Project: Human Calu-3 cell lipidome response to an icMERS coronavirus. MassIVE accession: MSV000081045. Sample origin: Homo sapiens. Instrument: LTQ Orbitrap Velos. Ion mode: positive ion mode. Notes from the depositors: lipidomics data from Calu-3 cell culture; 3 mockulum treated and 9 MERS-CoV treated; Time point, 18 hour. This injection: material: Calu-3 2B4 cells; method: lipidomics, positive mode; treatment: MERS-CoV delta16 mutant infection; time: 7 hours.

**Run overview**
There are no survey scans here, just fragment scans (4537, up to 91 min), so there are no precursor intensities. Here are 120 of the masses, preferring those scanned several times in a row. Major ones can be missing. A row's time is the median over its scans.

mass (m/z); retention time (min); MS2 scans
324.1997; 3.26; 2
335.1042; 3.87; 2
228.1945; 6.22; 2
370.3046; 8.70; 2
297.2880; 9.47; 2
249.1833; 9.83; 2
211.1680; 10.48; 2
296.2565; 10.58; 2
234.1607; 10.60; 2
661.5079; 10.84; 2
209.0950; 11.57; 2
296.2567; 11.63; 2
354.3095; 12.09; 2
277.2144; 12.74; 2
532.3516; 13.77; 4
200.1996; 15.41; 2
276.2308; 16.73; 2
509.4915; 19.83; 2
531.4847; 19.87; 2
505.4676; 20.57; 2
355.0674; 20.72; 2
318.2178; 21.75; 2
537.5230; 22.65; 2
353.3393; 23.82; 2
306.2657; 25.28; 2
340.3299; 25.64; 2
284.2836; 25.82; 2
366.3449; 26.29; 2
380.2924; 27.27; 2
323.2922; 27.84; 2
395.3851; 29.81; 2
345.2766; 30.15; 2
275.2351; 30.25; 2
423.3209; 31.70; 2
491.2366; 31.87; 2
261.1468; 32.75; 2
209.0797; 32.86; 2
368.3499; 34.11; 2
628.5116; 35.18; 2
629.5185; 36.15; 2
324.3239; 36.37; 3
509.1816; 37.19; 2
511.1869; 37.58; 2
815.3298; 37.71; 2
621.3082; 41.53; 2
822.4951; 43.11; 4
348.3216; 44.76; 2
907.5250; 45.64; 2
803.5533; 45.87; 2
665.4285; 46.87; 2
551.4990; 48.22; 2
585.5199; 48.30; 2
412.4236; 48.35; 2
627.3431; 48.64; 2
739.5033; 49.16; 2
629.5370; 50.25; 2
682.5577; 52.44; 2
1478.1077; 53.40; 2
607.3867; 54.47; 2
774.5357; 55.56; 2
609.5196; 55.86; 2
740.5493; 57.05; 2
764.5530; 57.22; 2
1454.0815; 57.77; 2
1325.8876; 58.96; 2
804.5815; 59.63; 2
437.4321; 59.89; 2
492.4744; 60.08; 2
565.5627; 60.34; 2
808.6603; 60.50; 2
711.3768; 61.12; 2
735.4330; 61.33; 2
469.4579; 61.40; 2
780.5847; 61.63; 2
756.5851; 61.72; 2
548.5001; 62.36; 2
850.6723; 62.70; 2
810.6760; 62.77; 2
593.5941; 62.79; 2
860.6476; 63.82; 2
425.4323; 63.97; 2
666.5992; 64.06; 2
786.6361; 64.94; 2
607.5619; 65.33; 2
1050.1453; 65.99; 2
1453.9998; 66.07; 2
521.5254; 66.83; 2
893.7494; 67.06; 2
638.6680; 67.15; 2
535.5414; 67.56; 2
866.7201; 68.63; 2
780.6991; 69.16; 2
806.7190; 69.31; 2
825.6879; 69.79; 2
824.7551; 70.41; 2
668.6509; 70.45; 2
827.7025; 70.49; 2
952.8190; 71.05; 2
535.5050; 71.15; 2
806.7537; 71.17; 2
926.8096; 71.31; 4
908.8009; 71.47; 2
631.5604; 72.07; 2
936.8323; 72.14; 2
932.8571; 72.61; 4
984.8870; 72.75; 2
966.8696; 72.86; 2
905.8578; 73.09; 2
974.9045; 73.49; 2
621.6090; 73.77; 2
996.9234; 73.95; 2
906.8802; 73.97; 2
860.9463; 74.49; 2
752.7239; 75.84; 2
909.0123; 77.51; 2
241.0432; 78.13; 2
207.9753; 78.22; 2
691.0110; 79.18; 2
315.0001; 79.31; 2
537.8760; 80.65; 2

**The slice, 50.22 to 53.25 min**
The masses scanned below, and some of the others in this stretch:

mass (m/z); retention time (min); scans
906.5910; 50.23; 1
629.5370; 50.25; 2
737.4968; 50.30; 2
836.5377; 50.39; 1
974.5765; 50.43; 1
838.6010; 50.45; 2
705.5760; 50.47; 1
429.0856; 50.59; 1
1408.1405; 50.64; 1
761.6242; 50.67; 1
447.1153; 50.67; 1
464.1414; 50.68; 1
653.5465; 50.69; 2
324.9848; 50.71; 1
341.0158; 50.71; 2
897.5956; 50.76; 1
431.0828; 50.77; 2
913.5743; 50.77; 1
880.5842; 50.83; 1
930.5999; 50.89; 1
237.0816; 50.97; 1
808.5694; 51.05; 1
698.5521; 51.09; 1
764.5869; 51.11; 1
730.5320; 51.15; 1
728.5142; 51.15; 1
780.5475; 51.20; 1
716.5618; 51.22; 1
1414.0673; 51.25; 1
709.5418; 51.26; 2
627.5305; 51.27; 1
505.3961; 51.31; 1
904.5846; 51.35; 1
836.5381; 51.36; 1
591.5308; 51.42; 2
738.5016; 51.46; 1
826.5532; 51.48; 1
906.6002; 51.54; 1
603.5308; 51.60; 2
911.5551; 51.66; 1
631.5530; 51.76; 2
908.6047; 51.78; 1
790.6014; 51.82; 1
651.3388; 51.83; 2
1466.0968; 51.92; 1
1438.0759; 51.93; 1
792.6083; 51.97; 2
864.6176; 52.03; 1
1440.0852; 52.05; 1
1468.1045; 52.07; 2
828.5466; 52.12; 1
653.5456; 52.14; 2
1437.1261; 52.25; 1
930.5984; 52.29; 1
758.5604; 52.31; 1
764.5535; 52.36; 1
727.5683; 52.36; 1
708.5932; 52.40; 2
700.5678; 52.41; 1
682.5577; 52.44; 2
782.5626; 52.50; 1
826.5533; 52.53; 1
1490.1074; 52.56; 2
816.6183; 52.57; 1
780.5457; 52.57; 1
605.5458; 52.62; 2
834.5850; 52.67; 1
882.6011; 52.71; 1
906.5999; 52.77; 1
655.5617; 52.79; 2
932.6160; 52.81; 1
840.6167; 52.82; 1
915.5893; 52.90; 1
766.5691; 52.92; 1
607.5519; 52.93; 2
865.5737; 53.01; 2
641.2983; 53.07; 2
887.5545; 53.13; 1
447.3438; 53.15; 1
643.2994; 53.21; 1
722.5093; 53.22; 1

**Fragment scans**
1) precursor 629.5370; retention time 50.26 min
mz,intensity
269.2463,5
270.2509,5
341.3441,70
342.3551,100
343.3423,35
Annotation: Best ion formula, uncertain: C41H71O4+. The selected precursor is its M+2 isotope peak.

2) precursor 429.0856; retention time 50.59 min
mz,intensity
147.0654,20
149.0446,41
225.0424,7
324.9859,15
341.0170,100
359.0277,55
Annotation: Likely siloxane background ion.

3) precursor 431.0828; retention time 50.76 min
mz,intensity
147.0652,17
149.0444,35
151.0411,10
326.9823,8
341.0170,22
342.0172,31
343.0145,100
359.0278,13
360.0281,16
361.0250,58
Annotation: Likely metal adduct ion.

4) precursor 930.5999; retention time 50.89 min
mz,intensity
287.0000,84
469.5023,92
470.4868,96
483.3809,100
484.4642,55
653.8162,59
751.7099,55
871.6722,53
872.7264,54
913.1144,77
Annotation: Best ion formula, uncertain: C49H89NO13P+.

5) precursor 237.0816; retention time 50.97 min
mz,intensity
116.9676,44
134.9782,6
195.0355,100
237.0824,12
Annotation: Likely inorganic or metal-containing ion.

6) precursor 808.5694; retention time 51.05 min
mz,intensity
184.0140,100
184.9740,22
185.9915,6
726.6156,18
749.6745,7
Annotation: Best ion formula, uncertain: C46H81NO8P+. The selected precursor is its M+2 isotope peak.

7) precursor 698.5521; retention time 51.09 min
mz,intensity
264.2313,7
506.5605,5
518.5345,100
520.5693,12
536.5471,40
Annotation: Best ion formula, uncertain: C40H76NO8+. This scan alone may not settle the call.

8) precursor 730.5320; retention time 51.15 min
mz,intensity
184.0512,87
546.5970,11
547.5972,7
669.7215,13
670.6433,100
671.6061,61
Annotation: Best ion formula, uncertain: C40H77NO8P+. Some main peaks are unassigned, so the spectrum may be mixed.

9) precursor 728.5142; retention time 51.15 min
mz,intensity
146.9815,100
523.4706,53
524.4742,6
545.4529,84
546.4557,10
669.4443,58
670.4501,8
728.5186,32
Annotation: C38H76NNaO8P+; most likely C38H76NO8P as [M+Na]+. No structure assigned. Likely class: Glycerophospholipids.
Peak formulas, by exact mass:
- 728.5186 precursor
- 669.4443 C35H67NaO8P+ (C3H9N lost)
- 523.4706 C33H63O4+
- 146.9815 C2H5NaO4P+

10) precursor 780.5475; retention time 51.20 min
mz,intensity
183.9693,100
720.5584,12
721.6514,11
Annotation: Best ion formula, uncertain: C44H79NO8P+. Some main peaks are unassigned, so the spectrum may be mixed.

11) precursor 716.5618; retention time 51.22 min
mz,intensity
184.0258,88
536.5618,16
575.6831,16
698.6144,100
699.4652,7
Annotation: Best ion formula, uncertain: C40H78NO9+. This scan alone may not settle the call.

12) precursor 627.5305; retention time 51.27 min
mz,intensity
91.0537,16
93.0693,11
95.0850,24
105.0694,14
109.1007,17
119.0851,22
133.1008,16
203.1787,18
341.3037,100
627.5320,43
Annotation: Best ion formula, uncertain: C41H71O4+.
Peak formulas, by exact mass:
- 627.5320 precursor
- 341.3037 C21H41O3+
- 203.1787 C15H23+
- 133.1008 C10H13+
- 119.0851 C9H11+
- 109.1007 C8H13+
- 105.0694 C8H9+
- 95.0850 C7H11+
- 93.0693 C7H9+
- 91.0537 C7H7+

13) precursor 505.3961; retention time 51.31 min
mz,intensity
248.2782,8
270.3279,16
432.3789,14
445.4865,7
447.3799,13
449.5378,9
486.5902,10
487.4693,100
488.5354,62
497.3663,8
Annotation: Ion formula C30H53N2O4+; adduct and structure open. This scan alone may not settle the call.

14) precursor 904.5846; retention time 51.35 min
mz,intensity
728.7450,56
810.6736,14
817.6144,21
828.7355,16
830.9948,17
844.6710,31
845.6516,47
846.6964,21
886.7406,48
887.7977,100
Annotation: Best ion formula, uncertain: C47H87NO13P+. Some main peaks are unassigned, so the spectrum may be mixed.

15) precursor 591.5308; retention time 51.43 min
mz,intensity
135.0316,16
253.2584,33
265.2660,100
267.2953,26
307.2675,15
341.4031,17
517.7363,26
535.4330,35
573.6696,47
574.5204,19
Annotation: Ion formula C38H71O4+; adduct and structure open. This scan alone may not settle the call.

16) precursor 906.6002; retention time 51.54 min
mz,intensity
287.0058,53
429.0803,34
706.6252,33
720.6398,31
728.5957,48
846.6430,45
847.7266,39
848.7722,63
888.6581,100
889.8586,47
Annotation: Best ion formula, uncertain: C47H89NO13P+. This scan alone may not settle the call.

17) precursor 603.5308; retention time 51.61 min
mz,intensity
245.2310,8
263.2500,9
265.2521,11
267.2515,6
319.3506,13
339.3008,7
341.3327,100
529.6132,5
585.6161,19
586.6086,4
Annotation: Ion formula C39H71O4+; adduct and structure open. This scan alone may not settle the call. Some main peaks are unassigned, so the spectrum may be mixed.

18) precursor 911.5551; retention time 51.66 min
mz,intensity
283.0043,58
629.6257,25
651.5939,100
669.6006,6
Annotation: C47H85NaO13P+; most likely C47H85O13P as [M+Na]+. No structure assigned. This scan alone may not settle the call.
Peak formulas, by exact mass:
- 669.6006 C41H81O6+

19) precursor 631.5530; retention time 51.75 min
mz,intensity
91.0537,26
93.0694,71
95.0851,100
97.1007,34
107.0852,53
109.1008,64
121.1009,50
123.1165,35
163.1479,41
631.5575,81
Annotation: Small ions: 163.1479 C12H19+, 123.1165 C9H15+, 121.1009 C9H13+, 109.1008 C8H13+, 107.0852 C8H11+, 97.1007 C7H13+, 95.0851 C7H11+, 93.0694 C7H9+, 91.0537 C7H7+. Formula: undetermined. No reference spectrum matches.

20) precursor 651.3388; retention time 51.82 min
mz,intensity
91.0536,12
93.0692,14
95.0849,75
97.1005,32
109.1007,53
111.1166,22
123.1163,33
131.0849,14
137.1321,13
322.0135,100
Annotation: Small ions: 137.1321 C10H17+, 131.0849 C10H11+, 123.1163 C9H15+, 111.1166 C8H15+, 109.1007 C8H13+, 97.1005 C7H13+, 95.0849 C7H11+, 93.0692 C7H9+, 91.0536 C7H7+. Candidate ion formulas, none certain: C40H47N2O6+, score 0.17. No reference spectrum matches.

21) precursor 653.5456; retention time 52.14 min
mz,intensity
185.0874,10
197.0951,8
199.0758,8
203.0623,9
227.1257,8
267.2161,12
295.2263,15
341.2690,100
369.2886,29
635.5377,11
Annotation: Ion formula C43H73O4+; adduct and structure open. Likely class: Glycerolipids. This scan alone may not settle the call.
Peak formulas, by exact mass:
- 635.5377 C43H71O3+ (H2O lost)
- 341.2690 C20H37O4+
- 295.2263 C18H31O3+
- 197.0951 C14H13O+

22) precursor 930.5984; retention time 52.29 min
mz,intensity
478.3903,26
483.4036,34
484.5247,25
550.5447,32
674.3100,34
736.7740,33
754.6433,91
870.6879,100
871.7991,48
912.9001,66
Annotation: Best ion formula, uncertain: C49H89NO13P+. This scan alone may not settle the call. Some main peaks are unassigned, so the spectrum may be mixed.

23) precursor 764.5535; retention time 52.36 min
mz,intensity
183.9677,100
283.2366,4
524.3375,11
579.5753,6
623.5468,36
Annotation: Best ion formula, uncertain: C44H79NO7P+. Another ion of the same compound would help confirm this. Some main peaks are unassigned, so the spectrum may be mixed.

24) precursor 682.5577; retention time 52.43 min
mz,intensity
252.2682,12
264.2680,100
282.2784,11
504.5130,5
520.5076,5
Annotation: Probably HexCer 34:1;O2, C40H77NO8, as [M+H-H2O]+.
Peak formulas, by exact mass:
- 520.5076 C34H66NO2+ (C6H10O5 lost)
- 504.5130 C34H66NO+ (C6H10O6 lost)
- 282.2784 C18H36NO+
- 264.2680 C18H34N+
- 252.2682 C17H34N+

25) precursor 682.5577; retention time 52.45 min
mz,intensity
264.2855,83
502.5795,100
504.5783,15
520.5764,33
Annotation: Ion formula C40H76NO7+; adduct and structure open. This scan alone may not settle the call. Some main peaks are unassigned, so the spectrum may be mixed.

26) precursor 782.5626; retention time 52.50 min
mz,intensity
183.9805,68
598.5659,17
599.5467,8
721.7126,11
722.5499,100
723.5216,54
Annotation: Best ion formula, uncertain: C44H81NO8P+. This scan alone may not settle the call.

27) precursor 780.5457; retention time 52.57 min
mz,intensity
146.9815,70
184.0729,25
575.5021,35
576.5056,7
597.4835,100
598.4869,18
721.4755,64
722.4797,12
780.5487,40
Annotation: Tentatively the lipid PC 34:2 (C42H80NO8P, [M+Na]+).
Peak formulas, by exact mass:
- 780.5487 precursor
- 721.4755 C39H71NaO8P+ (C3H9N lost)
- 575.5021 C37H67O4+
- 146.9815 C2H5NaO4P+

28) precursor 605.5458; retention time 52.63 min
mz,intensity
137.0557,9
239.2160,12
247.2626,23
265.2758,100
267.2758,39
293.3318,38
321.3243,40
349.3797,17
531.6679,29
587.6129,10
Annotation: Ion formula C39H73O4+; adduct and structure open. This scan alone may not settle the call.

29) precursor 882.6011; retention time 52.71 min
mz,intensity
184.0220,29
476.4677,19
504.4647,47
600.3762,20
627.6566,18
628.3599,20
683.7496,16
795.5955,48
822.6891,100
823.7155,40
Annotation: Best ion formula, uncertain: C45H89NO13P+. Another ion of the same compound would help confirm this.

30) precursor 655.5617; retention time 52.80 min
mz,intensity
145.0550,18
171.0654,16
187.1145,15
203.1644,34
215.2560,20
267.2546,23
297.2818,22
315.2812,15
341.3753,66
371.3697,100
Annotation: Ion formula C43H75O4+; adduct and structure open. This scan alone may not settle the call.

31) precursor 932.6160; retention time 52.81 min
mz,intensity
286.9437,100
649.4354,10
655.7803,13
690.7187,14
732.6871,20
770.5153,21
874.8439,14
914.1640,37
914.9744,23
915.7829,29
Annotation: Best ion formula, uncertain: C49H91NO13P+.

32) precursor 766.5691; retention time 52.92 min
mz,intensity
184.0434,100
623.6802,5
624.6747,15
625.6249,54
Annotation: Best ion formula, uncertain: C44H81NO7P+. Likely class: Glycerophospholipids.

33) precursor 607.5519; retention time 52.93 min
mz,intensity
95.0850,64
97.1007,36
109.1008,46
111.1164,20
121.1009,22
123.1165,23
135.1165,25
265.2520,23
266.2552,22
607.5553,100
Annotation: Small ions: 135.1165 C10H15+, 123.1165 C9H15+, 121.1009 C9H13+, 111.1164 C8H15+, 109.1008 C8H13+, 97.1007 C7H13+, 95.0850 C7H11+. Candidate ion formulas, none certain: C41H71N2O+, score 0.34. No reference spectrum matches.

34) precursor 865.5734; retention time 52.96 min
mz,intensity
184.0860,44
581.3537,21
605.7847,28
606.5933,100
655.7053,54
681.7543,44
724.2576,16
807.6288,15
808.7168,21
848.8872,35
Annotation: Best ion formula, uncertain: C45H86O13P+. Another ion of the same compound would help confirm this. Some main peaks are unassigned, so the spectrum may be mixed.

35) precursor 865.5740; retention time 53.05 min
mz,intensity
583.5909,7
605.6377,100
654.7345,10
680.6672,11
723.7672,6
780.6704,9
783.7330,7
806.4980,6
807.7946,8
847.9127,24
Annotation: Best ion formula, uncertain: C45H86O13P+. Another ion of the same compound would help confirm this. Some main peaks are unassigned, so the spectrum may be mixed.

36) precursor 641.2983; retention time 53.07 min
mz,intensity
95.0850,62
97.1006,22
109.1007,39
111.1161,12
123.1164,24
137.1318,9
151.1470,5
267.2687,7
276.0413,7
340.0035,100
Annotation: Small ions: 151.1470 C11H19+, 137.1318 C10H17+, 123.1164 C9H15+, 111.1161 C8H15+, 109.1007 C8H13+, 97.1006 C7H13+, 95.0850 C7H11+. Formula: undetermined. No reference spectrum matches.

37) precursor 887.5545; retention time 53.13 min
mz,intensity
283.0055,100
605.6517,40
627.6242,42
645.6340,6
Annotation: Tentatively the lipid PI 36:1 (C45H85O13P, [M+Na]+). This scan alone may not settle the call.
Peak formulas, by exact mass:
- 627.6242 C40H83O4+

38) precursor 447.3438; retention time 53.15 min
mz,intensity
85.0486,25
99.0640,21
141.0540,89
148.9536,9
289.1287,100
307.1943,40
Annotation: Best ion formula, uncertain: C28H47O4+. This scan alone may not settle the call. Some main peaks are unassigned, so the spectrum may be mixed.

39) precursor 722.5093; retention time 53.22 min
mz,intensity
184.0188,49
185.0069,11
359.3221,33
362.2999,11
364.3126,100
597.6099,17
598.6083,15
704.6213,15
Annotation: Best ion formula, uncertain: C41H73NO7P+. This scan alone may not settle the call. Some main peaks are unassigned, so the spectrum may be mixed.

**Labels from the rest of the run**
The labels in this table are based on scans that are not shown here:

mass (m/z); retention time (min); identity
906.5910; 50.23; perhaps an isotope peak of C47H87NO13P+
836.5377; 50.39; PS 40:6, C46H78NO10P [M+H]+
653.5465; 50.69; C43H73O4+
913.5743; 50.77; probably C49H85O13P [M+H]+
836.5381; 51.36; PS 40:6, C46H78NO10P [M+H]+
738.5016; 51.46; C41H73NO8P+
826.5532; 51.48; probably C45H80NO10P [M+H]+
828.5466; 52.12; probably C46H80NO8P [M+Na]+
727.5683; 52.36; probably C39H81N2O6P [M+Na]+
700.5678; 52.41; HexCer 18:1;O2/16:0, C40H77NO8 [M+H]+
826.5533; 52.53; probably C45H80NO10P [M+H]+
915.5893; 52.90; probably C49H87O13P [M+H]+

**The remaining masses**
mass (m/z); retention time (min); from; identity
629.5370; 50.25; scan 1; perhaps an isotope peak of C41H71O4+
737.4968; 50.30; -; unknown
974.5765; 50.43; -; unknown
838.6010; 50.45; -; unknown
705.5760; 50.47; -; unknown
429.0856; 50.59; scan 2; probably a siloxane background ion
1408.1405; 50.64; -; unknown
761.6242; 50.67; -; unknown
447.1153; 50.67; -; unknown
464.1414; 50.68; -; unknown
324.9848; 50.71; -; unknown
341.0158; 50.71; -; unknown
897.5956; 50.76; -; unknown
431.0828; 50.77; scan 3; probably a metal adduct ion
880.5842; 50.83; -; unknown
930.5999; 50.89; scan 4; tentatively C49H89NO13P+
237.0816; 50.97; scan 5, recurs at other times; probably an inorganic or metal-containing ion (perhaps background, or a peak's tail)
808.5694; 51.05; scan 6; perhaps an isotope peak of C46H81NO8P+
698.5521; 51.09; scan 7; tentatively C40H76NO8+
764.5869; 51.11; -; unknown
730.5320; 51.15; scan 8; tentatively C40H77NO8P+ (the spectrum may be mixed)
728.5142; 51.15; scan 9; probably C38H76NO8P [M+Na]+
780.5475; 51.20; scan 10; tentatively C44H79NO8P+ (the spectrum may be mixed)
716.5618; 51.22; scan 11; tentatively C40H78NO9+
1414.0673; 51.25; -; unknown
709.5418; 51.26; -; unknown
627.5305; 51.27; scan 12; tentatively C41H71O4+
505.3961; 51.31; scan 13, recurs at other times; probably C30H53N2O4+ (perhaps background, or a peak's tail)
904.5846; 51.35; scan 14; tentatively C47H87NO13P+ (the spectrum may be mixed)
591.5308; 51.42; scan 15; probably C38H71O4+
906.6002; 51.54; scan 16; tentatively C47H89NO13P+
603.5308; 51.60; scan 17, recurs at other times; probably C39H71O4+ (the spectrum may be mixed) (perhaps background, or a peak's tail)
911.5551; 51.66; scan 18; probably C47H85O13P [M+Na]+
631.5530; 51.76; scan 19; unknown
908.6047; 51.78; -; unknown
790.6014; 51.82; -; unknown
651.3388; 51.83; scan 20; unknown
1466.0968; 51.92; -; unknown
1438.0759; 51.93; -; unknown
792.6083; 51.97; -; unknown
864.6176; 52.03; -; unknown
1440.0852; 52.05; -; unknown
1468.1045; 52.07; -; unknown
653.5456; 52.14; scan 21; probably C43H73O4+
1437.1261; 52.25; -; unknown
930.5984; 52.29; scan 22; tentatively C49H89NO13P+ (the spectrum may be mixed)
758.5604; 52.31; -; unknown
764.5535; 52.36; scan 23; tentatively C44H79NO7P+ (the spectrum may be mixed)
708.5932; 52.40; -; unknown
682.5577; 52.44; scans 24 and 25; likely HexCer 34:1;O2, C40H77NO8 [M+H-H2O]+
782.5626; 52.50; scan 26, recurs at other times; tentatively C44H81NO8P+ (perhaps background, or a peak's tail)
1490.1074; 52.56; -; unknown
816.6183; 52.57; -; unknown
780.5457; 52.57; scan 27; tentatively PC 34:2, C42H80NO8P [M+Na]+
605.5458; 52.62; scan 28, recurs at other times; probably C39H73O4+ (perhaps background, or a peak's tail)
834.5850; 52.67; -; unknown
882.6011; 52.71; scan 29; tentatively C45H89NO13P+
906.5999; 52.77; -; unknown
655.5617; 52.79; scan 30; probably C43H75O4+
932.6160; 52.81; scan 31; tentatively C49H91NO13P+
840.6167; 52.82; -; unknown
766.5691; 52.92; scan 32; tentatively C44H81NO7P+
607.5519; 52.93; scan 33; unknown
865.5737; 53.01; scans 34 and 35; tentatively C45H86O13P+ (the spectrum may be mixed)
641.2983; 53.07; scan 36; unknown
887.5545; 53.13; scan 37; tentatively PI 36:1, C45H85O13P [M+Na]+
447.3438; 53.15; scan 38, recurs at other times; tentatively C28H47O4+ (the spectrum may be mixed) (perhaps background, or a peak's tail)
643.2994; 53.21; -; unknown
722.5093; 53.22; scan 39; tentatively C41H73NO7P+ (the spectrum may be mixed)